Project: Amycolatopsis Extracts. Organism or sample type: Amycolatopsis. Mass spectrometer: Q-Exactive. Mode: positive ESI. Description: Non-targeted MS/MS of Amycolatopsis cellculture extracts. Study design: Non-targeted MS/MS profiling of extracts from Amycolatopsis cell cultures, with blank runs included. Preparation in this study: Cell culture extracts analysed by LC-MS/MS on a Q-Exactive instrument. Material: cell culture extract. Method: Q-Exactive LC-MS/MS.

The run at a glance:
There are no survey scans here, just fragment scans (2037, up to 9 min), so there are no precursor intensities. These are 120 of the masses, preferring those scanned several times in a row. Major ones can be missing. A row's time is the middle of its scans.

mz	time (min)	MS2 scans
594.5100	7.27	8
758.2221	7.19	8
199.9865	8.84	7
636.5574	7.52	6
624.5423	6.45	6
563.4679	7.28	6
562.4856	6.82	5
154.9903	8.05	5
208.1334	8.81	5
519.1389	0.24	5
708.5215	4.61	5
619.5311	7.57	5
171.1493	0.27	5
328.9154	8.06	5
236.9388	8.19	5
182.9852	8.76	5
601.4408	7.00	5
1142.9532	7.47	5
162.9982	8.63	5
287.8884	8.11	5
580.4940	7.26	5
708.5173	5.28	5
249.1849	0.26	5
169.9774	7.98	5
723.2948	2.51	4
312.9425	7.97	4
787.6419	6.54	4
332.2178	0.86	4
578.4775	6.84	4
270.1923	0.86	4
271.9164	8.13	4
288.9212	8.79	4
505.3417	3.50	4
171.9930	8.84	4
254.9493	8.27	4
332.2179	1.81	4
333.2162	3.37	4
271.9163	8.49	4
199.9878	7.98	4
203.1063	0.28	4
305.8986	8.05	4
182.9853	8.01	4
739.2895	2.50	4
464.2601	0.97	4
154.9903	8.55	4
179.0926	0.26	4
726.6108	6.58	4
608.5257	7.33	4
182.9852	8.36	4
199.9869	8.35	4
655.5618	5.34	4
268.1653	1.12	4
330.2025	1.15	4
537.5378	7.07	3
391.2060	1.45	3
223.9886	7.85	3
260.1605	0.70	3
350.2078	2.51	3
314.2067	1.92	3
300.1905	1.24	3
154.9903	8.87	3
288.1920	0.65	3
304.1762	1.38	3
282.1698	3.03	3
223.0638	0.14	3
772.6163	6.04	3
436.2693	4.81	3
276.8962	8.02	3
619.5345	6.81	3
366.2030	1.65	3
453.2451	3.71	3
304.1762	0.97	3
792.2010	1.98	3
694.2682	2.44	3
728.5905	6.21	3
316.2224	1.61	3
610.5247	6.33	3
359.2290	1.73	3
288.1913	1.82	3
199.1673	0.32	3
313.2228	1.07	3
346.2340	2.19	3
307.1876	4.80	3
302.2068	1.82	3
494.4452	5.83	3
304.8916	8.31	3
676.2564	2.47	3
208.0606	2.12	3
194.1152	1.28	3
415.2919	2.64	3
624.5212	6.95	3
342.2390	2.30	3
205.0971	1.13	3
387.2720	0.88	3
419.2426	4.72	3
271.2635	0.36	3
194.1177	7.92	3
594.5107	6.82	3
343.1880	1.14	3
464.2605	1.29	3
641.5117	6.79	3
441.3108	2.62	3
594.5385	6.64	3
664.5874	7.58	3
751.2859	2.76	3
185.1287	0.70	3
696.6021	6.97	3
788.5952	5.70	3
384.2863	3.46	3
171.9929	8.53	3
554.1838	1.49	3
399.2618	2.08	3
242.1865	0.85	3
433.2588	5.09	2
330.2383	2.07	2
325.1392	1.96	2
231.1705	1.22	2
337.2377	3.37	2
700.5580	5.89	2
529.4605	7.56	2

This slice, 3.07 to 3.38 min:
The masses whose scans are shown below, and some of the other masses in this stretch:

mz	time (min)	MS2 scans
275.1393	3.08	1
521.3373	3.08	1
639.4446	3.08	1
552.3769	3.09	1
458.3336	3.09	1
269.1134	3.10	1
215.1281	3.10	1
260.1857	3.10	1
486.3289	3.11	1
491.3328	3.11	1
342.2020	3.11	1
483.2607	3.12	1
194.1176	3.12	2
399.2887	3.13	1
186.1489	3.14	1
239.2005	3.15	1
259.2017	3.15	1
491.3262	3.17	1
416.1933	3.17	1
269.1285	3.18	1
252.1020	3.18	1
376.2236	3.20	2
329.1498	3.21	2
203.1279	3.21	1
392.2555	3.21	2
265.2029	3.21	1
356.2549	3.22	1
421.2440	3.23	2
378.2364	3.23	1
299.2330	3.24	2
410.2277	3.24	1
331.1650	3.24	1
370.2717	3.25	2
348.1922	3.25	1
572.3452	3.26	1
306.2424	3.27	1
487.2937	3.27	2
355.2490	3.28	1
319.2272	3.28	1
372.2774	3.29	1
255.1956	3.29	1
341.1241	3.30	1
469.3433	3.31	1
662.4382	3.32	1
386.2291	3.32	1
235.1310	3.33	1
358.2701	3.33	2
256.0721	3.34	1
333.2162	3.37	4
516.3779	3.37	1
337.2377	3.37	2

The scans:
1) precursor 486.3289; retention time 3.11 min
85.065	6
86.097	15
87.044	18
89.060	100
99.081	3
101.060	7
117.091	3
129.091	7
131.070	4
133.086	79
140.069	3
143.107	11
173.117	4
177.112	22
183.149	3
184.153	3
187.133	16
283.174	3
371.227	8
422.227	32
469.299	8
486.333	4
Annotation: Ion C22H48NO10+, likely [M+NH4]+ of C22H44O10; structure open. Estimated probability 0.71. Class: Organooxygen compounds.
Peak assignments:
- 85.065 C5H9O+
- 87.044 C4H7O2+
- 89.060 C4H9O2+
- 101.060 C5H9O2+
- 129.091 C7H13O2+
- 133.086 C6H13O3+
- 143.107 C8H15O2+
- 177.112 C8H17O4+
- 187.133 C10H19O3+
- 371.227 C16H35O9+ loss of C6H13NO
- 469.299 C22H45O10+ loss of NH3
- 486.333 C22H48NO10+ (precursor)

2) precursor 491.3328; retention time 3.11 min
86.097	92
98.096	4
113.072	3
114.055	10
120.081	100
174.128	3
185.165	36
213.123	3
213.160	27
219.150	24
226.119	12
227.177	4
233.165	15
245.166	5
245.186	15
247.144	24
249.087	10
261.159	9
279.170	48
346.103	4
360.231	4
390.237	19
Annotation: Low-mass fragments fit 120.081 C8H10N+, 114.055 C5H8NO2+, 86.097 C5H12N+. Tentative formulas, best first: C24H47N2O8+ 0.24. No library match.

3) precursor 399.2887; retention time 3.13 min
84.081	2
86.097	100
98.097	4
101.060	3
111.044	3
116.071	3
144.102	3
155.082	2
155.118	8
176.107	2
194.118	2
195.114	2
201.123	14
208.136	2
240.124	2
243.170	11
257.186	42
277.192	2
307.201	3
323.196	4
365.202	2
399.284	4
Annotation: Low-mass fragments fit 155.118 C8H15N2O+, 86.097 C5H12N+. No confident formula. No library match.

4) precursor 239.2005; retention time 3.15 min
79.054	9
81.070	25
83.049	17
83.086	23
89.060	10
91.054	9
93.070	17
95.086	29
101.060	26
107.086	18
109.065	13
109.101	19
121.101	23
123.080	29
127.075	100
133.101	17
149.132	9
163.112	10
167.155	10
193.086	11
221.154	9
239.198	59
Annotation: Tentative formulas, best first: C15H27O2+ 0.58. Assuming C15H27O2+: assigned ions: 149.132 C11H17+, 127.075 C7H11O2+, 123.080 C8H11O+, 121.101 C9H13+, 109.101 C8H13+, 109.065 C7H9O+, 107.086 C8H11+, 101.060 C5H9O2+, 95.086 C7H11+, 93.070 C7H9+, 91.054 C7H7+, 83.086 C6H11+, 83.049 C5H7O+, 81.070 C6H9+, 79.054 C6H7+. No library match. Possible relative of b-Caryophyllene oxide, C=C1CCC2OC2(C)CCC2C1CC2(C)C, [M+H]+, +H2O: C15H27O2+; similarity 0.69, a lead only.

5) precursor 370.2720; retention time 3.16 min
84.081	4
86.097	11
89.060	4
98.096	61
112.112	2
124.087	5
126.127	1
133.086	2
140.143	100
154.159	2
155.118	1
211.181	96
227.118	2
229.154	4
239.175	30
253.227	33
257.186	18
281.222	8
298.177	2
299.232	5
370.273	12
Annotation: Tentative composition C19H36N3O4+. A better scan would help confirm this. Estimated probability 0.52.
Peak assignments:
- 86.097 C5H12N+
- 98.096 C6H12N+
- 124.087 C6H10N3+
- 140.143 C9H18N+
- 211.181 C12H23N2O+ loss of C7H13NO3
- 229.154 C11H21N2O3+ loss of C8H15NO
- 239.175 C13H23N2O2+ loss of C6H13NO2
- 253.227 C15H29N2O+ loss of C4H7NO3
- 257.186 C13H25N2O3+ loss of C6H11NO
- 281.222 C16H29N2O2+ loss of C3H7NO2
- 299.232 C16H31N2O3+ loss of C3H5NO
- 370.273 C19H36N3O4+ (precursor)

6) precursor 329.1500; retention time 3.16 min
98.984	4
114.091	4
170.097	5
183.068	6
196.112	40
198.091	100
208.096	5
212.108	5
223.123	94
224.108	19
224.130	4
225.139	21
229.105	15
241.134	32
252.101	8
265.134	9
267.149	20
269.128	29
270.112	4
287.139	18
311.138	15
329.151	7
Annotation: Ion C18H21N2O4+, likely [M+H]+ of C18H20N2O4; structure open. Estimated probability 0.84.
Peak assignments:
- 170.097 C12H12N+ loss of C6H9NO4
- 196.112 C14H14N+ loss of C4H7NO4
- 198.091 C13H12NO+ loss of C5H9NO3
- 208.096 C11H14NO3+ loss of C7H7NO
- 223.123 C15H15N2+ loss of C3H6O4
- 224.108 C15H14NO+ loss of C3H7NO3
- 225.139 C15H17N2+ loss of C3H4O4
- 241.134 C15H17N2O+ loss of C3H4O3
- 252.101 C16H14NO2+ loss of C2H7NO2
- 265.134 C17H17N2O+ loss of CH2O2 + H2O
- 267.149 C17H19N2O+ loss of CH2O3
- 269.128 C16H17N2O2+ loss of C2H4O2
- 270.112 C16H16NO3+ loss of C2H5NO
- 287.139 C16H19N2O3+ loss of C2H2O
- 311.138 C18H19N2O3+ loss of H2O
- 329.151 C18H21N2O4+ (precursor)

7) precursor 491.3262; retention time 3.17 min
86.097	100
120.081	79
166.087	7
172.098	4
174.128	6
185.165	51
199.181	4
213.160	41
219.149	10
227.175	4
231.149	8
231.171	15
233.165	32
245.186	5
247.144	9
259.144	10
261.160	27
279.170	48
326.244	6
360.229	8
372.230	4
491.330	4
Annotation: Ion C26H43N4O5+, likely [M+H]+ of C26H42N4O5; structure open. Estimated probability 0.97. Class: Polypeptides.
Ranked candidates for C26H42N4O5 [M+H]+:
- CC(C)CC(N)C(=O)NC(C(=O)NC(CC(C)C)C(=O)NC(Cc1ccccc1)C(=O)O)C(C)C (in silico) (6%)
- CC(C)CC(N)C(=O)NC(CC(C)C)C(=O)NC(C(=O)NC(Cc1ccccc1)C(=O)O)C(C)C (5%)
- none of these (89%)
Peak assignments:
- 86.097 C5H12N+
- 120.081 C8H10N+
- 166.087 C9H12NO2+
- 172.098 C8H14NO3+
- 174.128 C12H16N+
- 185.165 C10H21N2O+
- 199.181 C11H23N2O+
- 213.160 C11H21N2O2+
- 219.149 C13H19N2O+
- 227.175 C12H23N2O2+
- 231.149 C14H19N2O+
- 231.171 C11H23N2O3+
- 233.165 C14H21N2O+
- 245.186 C12H25N2O3+
- 247.144 C14H19N2O2+
- 259.144 C15H19N2O2+
- 261.160 C15H21N2O2+
- 279.170 C15H23N2O3+
- 326.244 C17H32N3O3+ loss of C9H11NO2
- 360.229 C20H30N3O3+ loss of C6H13NO2

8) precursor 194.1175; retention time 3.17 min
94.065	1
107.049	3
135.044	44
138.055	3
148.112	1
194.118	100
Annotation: Composition C11H16NO2+; not identified further. Estimated probability 1.00.
Peak assignments:
- 107.049 C7H7O+ loss of C4H9NO
- 135.044 C8H7O2+ loss of C3H9N
- 138.055 C7H8NO2+ loss of C4H8
- 194.118 C11H16NO2+ (precursor)

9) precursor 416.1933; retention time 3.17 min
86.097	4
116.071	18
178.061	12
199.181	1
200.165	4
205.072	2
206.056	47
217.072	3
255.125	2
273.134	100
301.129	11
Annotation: Ion C20H26N5O5+, likely [M+H]+ of C20H25N5O5; structure open. Estimated probability 0.97. Class: Carboxylic acids and derivatives.
Peak assignments:
- 116.071 C5H10NO2+
- 178.061 C8H8N3O2+
- 206.056 C9H8N3O3+
- 273.134 C14H17N4O2+ loss of C6H9NO3
- 301.129 C15H17N4O3+ loss of C5H9NO2

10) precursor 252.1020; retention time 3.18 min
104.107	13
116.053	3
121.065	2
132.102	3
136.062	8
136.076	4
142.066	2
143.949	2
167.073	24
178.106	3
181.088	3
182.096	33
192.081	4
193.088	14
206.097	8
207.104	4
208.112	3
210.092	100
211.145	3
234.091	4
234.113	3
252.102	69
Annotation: Composition C16H14NO2+; not identified further. Estimated probability 0.98.
Peak assignments:
- 167.073 C12H9N+•
- 182.096 C13H12N+ loss of C3H2O2
- 193.088 C14H11N+•
- 206.097 C15H12N+ loss of CH2O2
- 210.092 C14H12NO+ loss of C2H2O
- 252.102 C16H14NO2+ (precursor)

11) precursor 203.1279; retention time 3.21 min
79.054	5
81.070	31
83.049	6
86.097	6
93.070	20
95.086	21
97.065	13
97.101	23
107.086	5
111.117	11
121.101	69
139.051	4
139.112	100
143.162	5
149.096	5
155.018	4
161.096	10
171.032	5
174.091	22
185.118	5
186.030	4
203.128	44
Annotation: Ion C10H19O4+, likely [M+H]+ of C10H18O4; structure open. Estimated probability 0.95.
Ranked candidates for C10H18O4 [M+H]+:
- Sebacic acid, O=C(O)CCCCCCCCC(=O)O (37%)
- none of these (63%)
Peak assignments:
- 79.054 C6H7+
- 81.070 C6H9+ loss of C4H10O4
- 83.049 C5H7O+ loss of C5H12O3
- 93.070 C7H9+
- 95.086 C7H11+ loss of C3H8O4
- 97.065 C6H9O+ loss of C4H10O3
- 97.101 C7H13+ loss of C3H6O4
- 107.086 C8H11+
- 111.117 C8H15+ loss of C2H4O4
- 121.101 C9H13+
- 139.112 C9H15O+ loss of CH2O2 + H2O
- 149.096 C10H13O+ loss of 3 H2O
- 185.118 C10H17O3+ loss of H2O
- 203.128 C10H19O4+ (precursor)

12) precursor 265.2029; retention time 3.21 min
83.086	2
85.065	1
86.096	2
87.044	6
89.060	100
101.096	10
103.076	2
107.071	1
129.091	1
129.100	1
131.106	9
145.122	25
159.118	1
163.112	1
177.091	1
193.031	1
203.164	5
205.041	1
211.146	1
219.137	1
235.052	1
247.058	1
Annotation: Ion C13H29O5+, likely [M+H]+ of C13H28O5; structure open. Estimated probability 0.95. Class: Organooxygen compounds.
Ranked candidates for C13H28O5 [M+H]+:
- 1-[2-[2-(2-butoxyethoxy)ethoxy]ethoxy]propan-2-ol, CCCCOCCOCCOCCOCC(C)O (23%)
- 3-[2-[2-(2-butoxyethoxy)ethoxy]ethoxy]propan-1-ol, CCCCOCCOCCOCCOCCCO (in silico) (5%)
- none of these (72%)
Peak assignments:
- 87.044 C4H7O2+
- 89.060 C4H9O2+ loss of C9H20O3
- 101.096 C6H13O+ loss of C7H16O4
- 131.106 C7H15O2+ loss of C6H14O3
- 145.122 C8H17O2+ loss of C5H12O3
- 203.164 C11H23O3+ loss of C2H6O2

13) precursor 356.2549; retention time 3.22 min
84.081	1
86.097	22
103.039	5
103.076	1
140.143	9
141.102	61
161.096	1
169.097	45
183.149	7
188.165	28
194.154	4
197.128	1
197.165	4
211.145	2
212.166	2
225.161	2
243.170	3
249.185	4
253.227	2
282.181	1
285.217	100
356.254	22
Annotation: Ion C18H34N3O4+, likely [M+H]+ of C18H33N3O4; structure open. Estimated probability 0.98. Class: Polypeptides.
Peak assignments:
- 86.097 C5H12N+
- 103.039 C4H7O3+
- 140.143 C9H18N+
- 141.102 C7H13N2O+
- 169.097 C8H13N2O2+ loss of C10H21NO2
- 183.149 C10H19N2O+ loss of C8H15NO3
- 188.165 C10H22NO2+ loss of C8H12N2O2
- 249.185 C16H25O2+ loss of C2H9N3O2
- 285.217 C15H29N2O3+ loss of C3H5NO
- 356.254 C18H34N3O4+ (precursor)

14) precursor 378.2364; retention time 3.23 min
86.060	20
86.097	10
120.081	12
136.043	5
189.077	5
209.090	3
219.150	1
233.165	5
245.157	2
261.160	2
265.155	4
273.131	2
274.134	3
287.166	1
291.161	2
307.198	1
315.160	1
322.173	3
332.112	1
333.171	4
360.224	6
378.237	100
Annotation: Appears at about the same time as scan 13, and together they fit one molecule, C18H33N3O4, as [M+H]+ there and [M+Na]+ here. That would make the ion C18H33N3NaO4+.
Peak assignments:
- 86.060 C4H8NO+
- 86.097 C5H12N+
- 120.081 C8H10N+
- 189.077 C9H12NNaO2+•
- 209.090 C8H14N2NaO3+ loss of C10H19NO
- 233.165 C14H21N2O+
- 261.160 C15H21N2O2+
- 265.155 C14H21N2O3+
- 322.173 C14H25N3NaO4+ loss of C4H8
- 378.237 C18H33N3NaO4+ (precursor)

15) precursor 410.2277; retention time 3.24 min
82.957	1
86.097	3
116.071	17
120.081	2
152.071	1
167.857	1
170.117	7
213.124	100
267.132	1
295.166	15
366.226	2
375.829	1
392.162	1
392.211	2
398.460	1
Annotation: Tentative composition C20H32N3O6+. Estimated probability 0.61.
Peak assignments:
- 116.071 C5H10NO2+
- 170.117 C9H16NO2+
- 213.124 C10H17N2O3+ loss of C10H15NO3
- 295.166 C15H23N2O4+ loss of C5H9NO2

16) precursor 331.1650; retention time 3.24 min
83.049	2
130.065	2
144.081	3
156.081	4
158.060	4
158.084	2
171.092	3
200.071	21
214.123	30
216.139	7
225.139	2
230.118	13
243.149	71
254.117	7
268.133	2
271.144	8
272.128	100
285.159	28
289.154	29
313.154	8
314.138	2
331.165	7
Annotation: Composition C18H23N2O4+; not identified further. Estimated probability 1.00.
Peak assignments:
- 156.081 C11H10N+ loss of C7H13NO4
- 200.071 C12H10NO2+ loss of C6H13NO2
- 214.123 C14H16NO+ loss of C4H7NO3
- 216.139 C14H18NO+ loss of C4H5NO3
- 230.118 C14H16NO2+ loss of C4H7NO2
- 243.149 C15H19N2O+ loss of C3H4O3
- 254.117 C16H16NO2+ loss of C2H7NO2
- 271.144 C16H19N2O2+ loss of C2H4O2
- 272.128 C16H18NO3+ loss of C2H5NO
- 285.159 C17H21N2O2+ loss of CH2O2
- 289.154 C16H21N2O3+ loss of C2H2O
- 313.154 C18H21N2O3+ loss of H2O
- 331.165 C18H23N2O4+ (precursor)

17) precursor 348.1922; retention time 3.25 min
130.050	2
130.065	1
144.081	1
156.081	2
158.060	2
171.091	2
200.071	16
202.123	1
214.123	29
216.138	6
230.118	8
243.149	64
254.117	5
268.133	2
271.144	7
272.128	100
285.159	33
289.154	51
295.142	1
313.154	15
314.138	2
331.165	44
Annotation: Ion C18H26N3O4+, likely [M+NH4]+ of C18H22N2O4; structure open. Estimated probability 0.79. Class: Carboxylic acids and derivatives.
Peak assignments:
- 200.071 C12H10NO2+ loss of C6H16N2O2
- 214.123 C14H16NO+ loss of C4H10N2O3
- 216.138 C14H18NO+ loss of C4H8N2O3
- 230.118 C14H16NO2+ loss of C4H10N2O2
- 243.149 C15H19N2O+ loss of C3H7NO3
- 254.117 C16H16NO2+
- 271.144 C16H19N2O2+ loss of C2H7NO2
- 272.128 C16H18NO3+ loss of C2H8N2O
- 285.159 C17H21N2O2+ loss of CH5NO2
- 289.154 C16H21N2O3+ loss of C2H5NO
- 313.154 C18H21N2O3+ loss of H2O + NH3
- 331.165 C18H23N2O4+ loss of NH3

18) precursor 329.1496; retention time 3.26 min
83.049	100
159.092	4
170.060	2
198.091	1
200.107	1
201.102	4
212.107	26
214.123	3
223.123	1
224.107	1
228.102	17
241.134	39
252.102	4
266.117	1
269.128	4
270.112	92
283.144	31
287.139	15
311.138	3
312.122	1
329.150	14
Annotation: Composition C18H21N2O4+; not identified further. Estimated probability 1.00. Class: Carboxylic acids and derivatives. Possibly formed in the source.
Peak assignments:
- 83.049 C5H7O+
- 212.107 C14H14NO+ loss of C4H7NO3
- 228.102 C14H14NO2+ loss of C4H7NO2
- 241.134 C15H17N2O+ loss of C3H4O3
- 269.128 C16H17N2O2+ loss of C2H4O2
- 270.112 C16H16NO3+ loss of C2H5NO
- 283.144 C17H19N2O2+ loss of CH2O2
- 287.139 C16H19N2O3+ loss of C2H2O
- 329.150 C18H21N2O4+ (precursor)

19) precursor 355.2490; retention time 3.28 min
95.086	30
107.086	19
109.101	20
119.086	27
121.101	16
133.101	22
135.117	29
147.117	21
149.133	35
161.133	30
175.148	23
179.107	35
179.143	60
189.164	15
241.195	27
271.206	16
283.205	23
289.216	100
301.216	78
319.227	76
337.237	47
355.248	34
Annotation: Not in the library, but it fragments like Lagochilin (CC1CCC2C(C)(CO)C(O)CCC2(C)C12CCC(CO)(CCO)O2) offset by -2.0157 = -H2. 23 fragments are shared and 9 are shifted. So [M+H]+ of C20H34O5. The formula is firmer than the structure.
Peak assignments:
- 95.086 C7H11+
- 107.086 C8H11+
- 109.101 C8H13+
- 119.086 C9H11+
- 121.101 C9H13+
- 133.101 C10H13+
- 135.117 C10H15+
- 147.117 C11H15+
- 149.133 C11H17+
- 161.133 C12H17+ loss of C8H18O5
- 175.148 C13H19+ loss of C7H16O5
- 189.164 C14H21+ loss of C6H14O5
- 241.195 C18H25+
- 271.206 C19H27O+
- 283.205 C20H27O+
- 289.216 C19H29O2+
- 301.216 C20H29O2+ loss of 3 H2O
- 319.227 C20H31O3+ loss of 2 H2O
- 337.237 C20H33O4+ loss of H2O
- 355.248 C20H35O5+ (precursor)

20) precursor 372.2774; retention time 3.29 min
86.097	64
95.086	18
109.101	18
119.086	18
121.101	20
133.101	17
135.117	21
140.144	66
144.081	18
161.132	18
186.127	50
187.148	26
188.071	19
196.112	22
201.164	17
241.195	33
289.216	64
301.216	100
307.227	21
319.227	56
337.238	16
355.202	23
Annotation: Low-mass fragments fit 161.132 C12H17+, 144.081 C10H10N+, 140.144 C9H18N+, 135.117 C10H15+, 133.101 C10H13+, 121.101 C9H13+, 119.086 C9H11+, 109.101 C8H13+, 95.086 C7H11+, 86.097 C5H12N+. No confident formula. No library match.

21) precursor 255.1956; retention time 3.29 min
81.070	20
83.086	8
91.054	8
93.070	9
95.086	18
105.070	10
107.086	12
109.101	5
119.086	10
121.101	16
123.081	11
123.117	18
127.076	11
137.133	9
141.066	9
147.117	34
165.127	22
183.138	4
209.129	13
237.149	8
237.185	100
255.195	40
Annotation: Composition C15H27O3+; not identified further. Estimated probability 0.99.
Ranked candidates for C15H26O3 [M+H]+:
- 4-hydroxybut-2-enyl undec-10-enoate, C=CCCCCCCCCC(=O)OCC=CCO (30%)
- none of these (70%)
Peak assignments:
- 81.070 C6H9+ loss of C9H18O3
- 83.086 C6H11+ loss of C9H16O3
- 91.054 C7H7+
- 93.070 C7H9+ loss of C8H18O3
- 95.086 C7H11+ loss of C8H16O3
- 105.070 C8H9+
- 107.086 C8H11+ loss of C7H16O3
- 109.101 C8H13+ loss of C7H14O3
- 119.086 C9H11+
- 121.101 C9H13+ loss of C6H14O3
- 123.081 C8H11O+ loss of C7H16O2
- 123.117 C9H15+ loss of C6H12O3
- 127.076 C7H11O2+ loss of C8H16O
- 137.133 C10H17+ loss of C5H10O3
- 165.127 C11H17O+ loss of C4H10O2
- 183.138 C11H19O2+ loss of C4H8O
- 237.185 C15H25O2+ loss of H2O
- 255.195 C15H27O3+ (precursor)

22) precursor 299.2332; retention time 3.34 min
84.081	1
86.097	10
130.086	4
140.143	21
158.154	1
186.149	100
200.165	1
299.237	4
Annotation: Best formula C16H30N2O3 as [M+H]+; not identified further.
Peak assignments:
- 86.097 C5H12N+
- 140.143 C9H18N+ loss of C7H13NO3
- 186.149 C10H20NO2+ loss of C6H11NO
- 299.237 C16H31N2O3+ (precursor)

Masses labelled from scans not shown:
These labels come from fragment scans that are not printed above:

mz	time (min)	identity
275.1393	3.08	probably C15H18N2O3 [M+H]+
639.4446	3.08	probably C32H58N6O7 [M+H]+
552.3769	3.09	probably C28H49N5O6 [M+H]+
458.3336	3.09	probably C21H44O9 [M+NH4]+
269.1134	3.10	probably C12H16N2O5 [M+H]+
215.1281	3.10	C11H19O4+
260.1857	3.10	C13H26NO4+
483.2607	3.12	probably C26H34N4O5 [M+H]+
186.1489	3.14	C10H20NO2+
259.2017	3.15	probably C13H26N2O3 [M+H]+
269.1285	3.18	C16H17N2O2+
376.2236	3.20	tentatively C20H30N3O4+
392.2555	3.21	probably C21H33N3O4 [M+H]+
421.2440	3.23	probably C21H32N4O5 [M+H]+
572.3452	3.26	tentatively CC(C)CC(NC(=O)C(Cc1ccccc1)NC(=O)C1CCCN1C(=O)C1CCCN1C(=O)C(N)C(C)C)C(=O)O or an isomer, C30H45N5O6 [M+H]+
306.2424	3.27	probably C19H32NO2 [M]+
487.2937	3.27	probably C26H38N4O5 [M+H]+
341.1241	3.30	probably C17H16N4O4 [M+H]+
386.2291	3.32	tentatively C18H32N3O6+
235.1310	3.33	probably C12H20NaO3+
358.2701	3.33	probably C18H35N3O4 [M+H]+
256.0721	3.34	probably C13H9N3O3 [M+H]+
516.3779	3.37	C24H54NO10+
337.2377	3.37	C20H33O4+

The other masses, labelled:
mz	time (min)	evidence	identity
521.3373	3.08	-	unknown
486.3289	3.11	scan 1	probably C22H44O10 [M+NH4]+
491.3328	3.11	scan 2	unknown
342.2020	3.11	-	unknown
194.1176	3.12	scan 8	C11H16NO2+
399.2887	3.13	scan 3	unknown
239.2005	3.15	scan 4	unknown
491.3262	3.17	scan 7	probably C26H42N4O5 [M+H]+
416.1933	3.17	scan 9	probably C20H25N5O5 [M+H]+
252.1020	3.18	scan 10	C16H14NO2+
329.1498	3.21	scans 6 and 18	probably C18H20N2O4 [M+H]+
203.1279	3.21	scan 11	probably C10H18O4 [M+H]+
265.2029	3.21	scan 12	probably C13H28O5 [M+H]+
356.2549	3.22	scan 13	probably C18H33N3O4 [M+H]+
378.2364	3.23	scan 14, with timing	probably [M+Na]+ of the molecule that gives 356.2549 (C18H33N3O4)
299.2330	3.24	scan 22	probably C16H30N2O3 [M+H]+
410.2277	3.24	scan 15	tentatively C20H32N3O6+
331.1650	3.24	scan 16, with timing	probably [M+H]+ of the molecule that gives 348.1922 (C18H22N2O4)
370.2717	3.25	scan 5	tentatively C19H36N3O4+
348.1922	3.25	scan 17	probably C18H22N2O4 [M+NH4]+
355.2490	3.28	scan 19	probably C20H34O5 [M+H]+
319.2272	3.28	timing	probably [M+H-2H2O]+ of the molecule that gives 355.2490 (C20H34O5)
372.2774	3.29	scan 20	unknown
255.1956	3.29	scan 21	C15H27O3+
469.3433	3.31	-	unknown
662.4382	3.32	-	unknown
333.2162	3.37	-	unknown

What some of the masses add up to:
- At 3.22 min, 2 masses probably come from one molecule, C18H33N3O4: 356.2549 [M+H]+ and 378.2364 [M+Na]+.
- At 3.25 min, 2 masses probably come from one molecule, C18H22N2O4: 348.1922 [M+NH4]+ and 331.1650 [M+H]+.
- At 3.28 min, 2 masses probably come from one molecule, C20H34O5: 355.2490 [M+H]+ and 319.2272 [M+H-2H2O]+.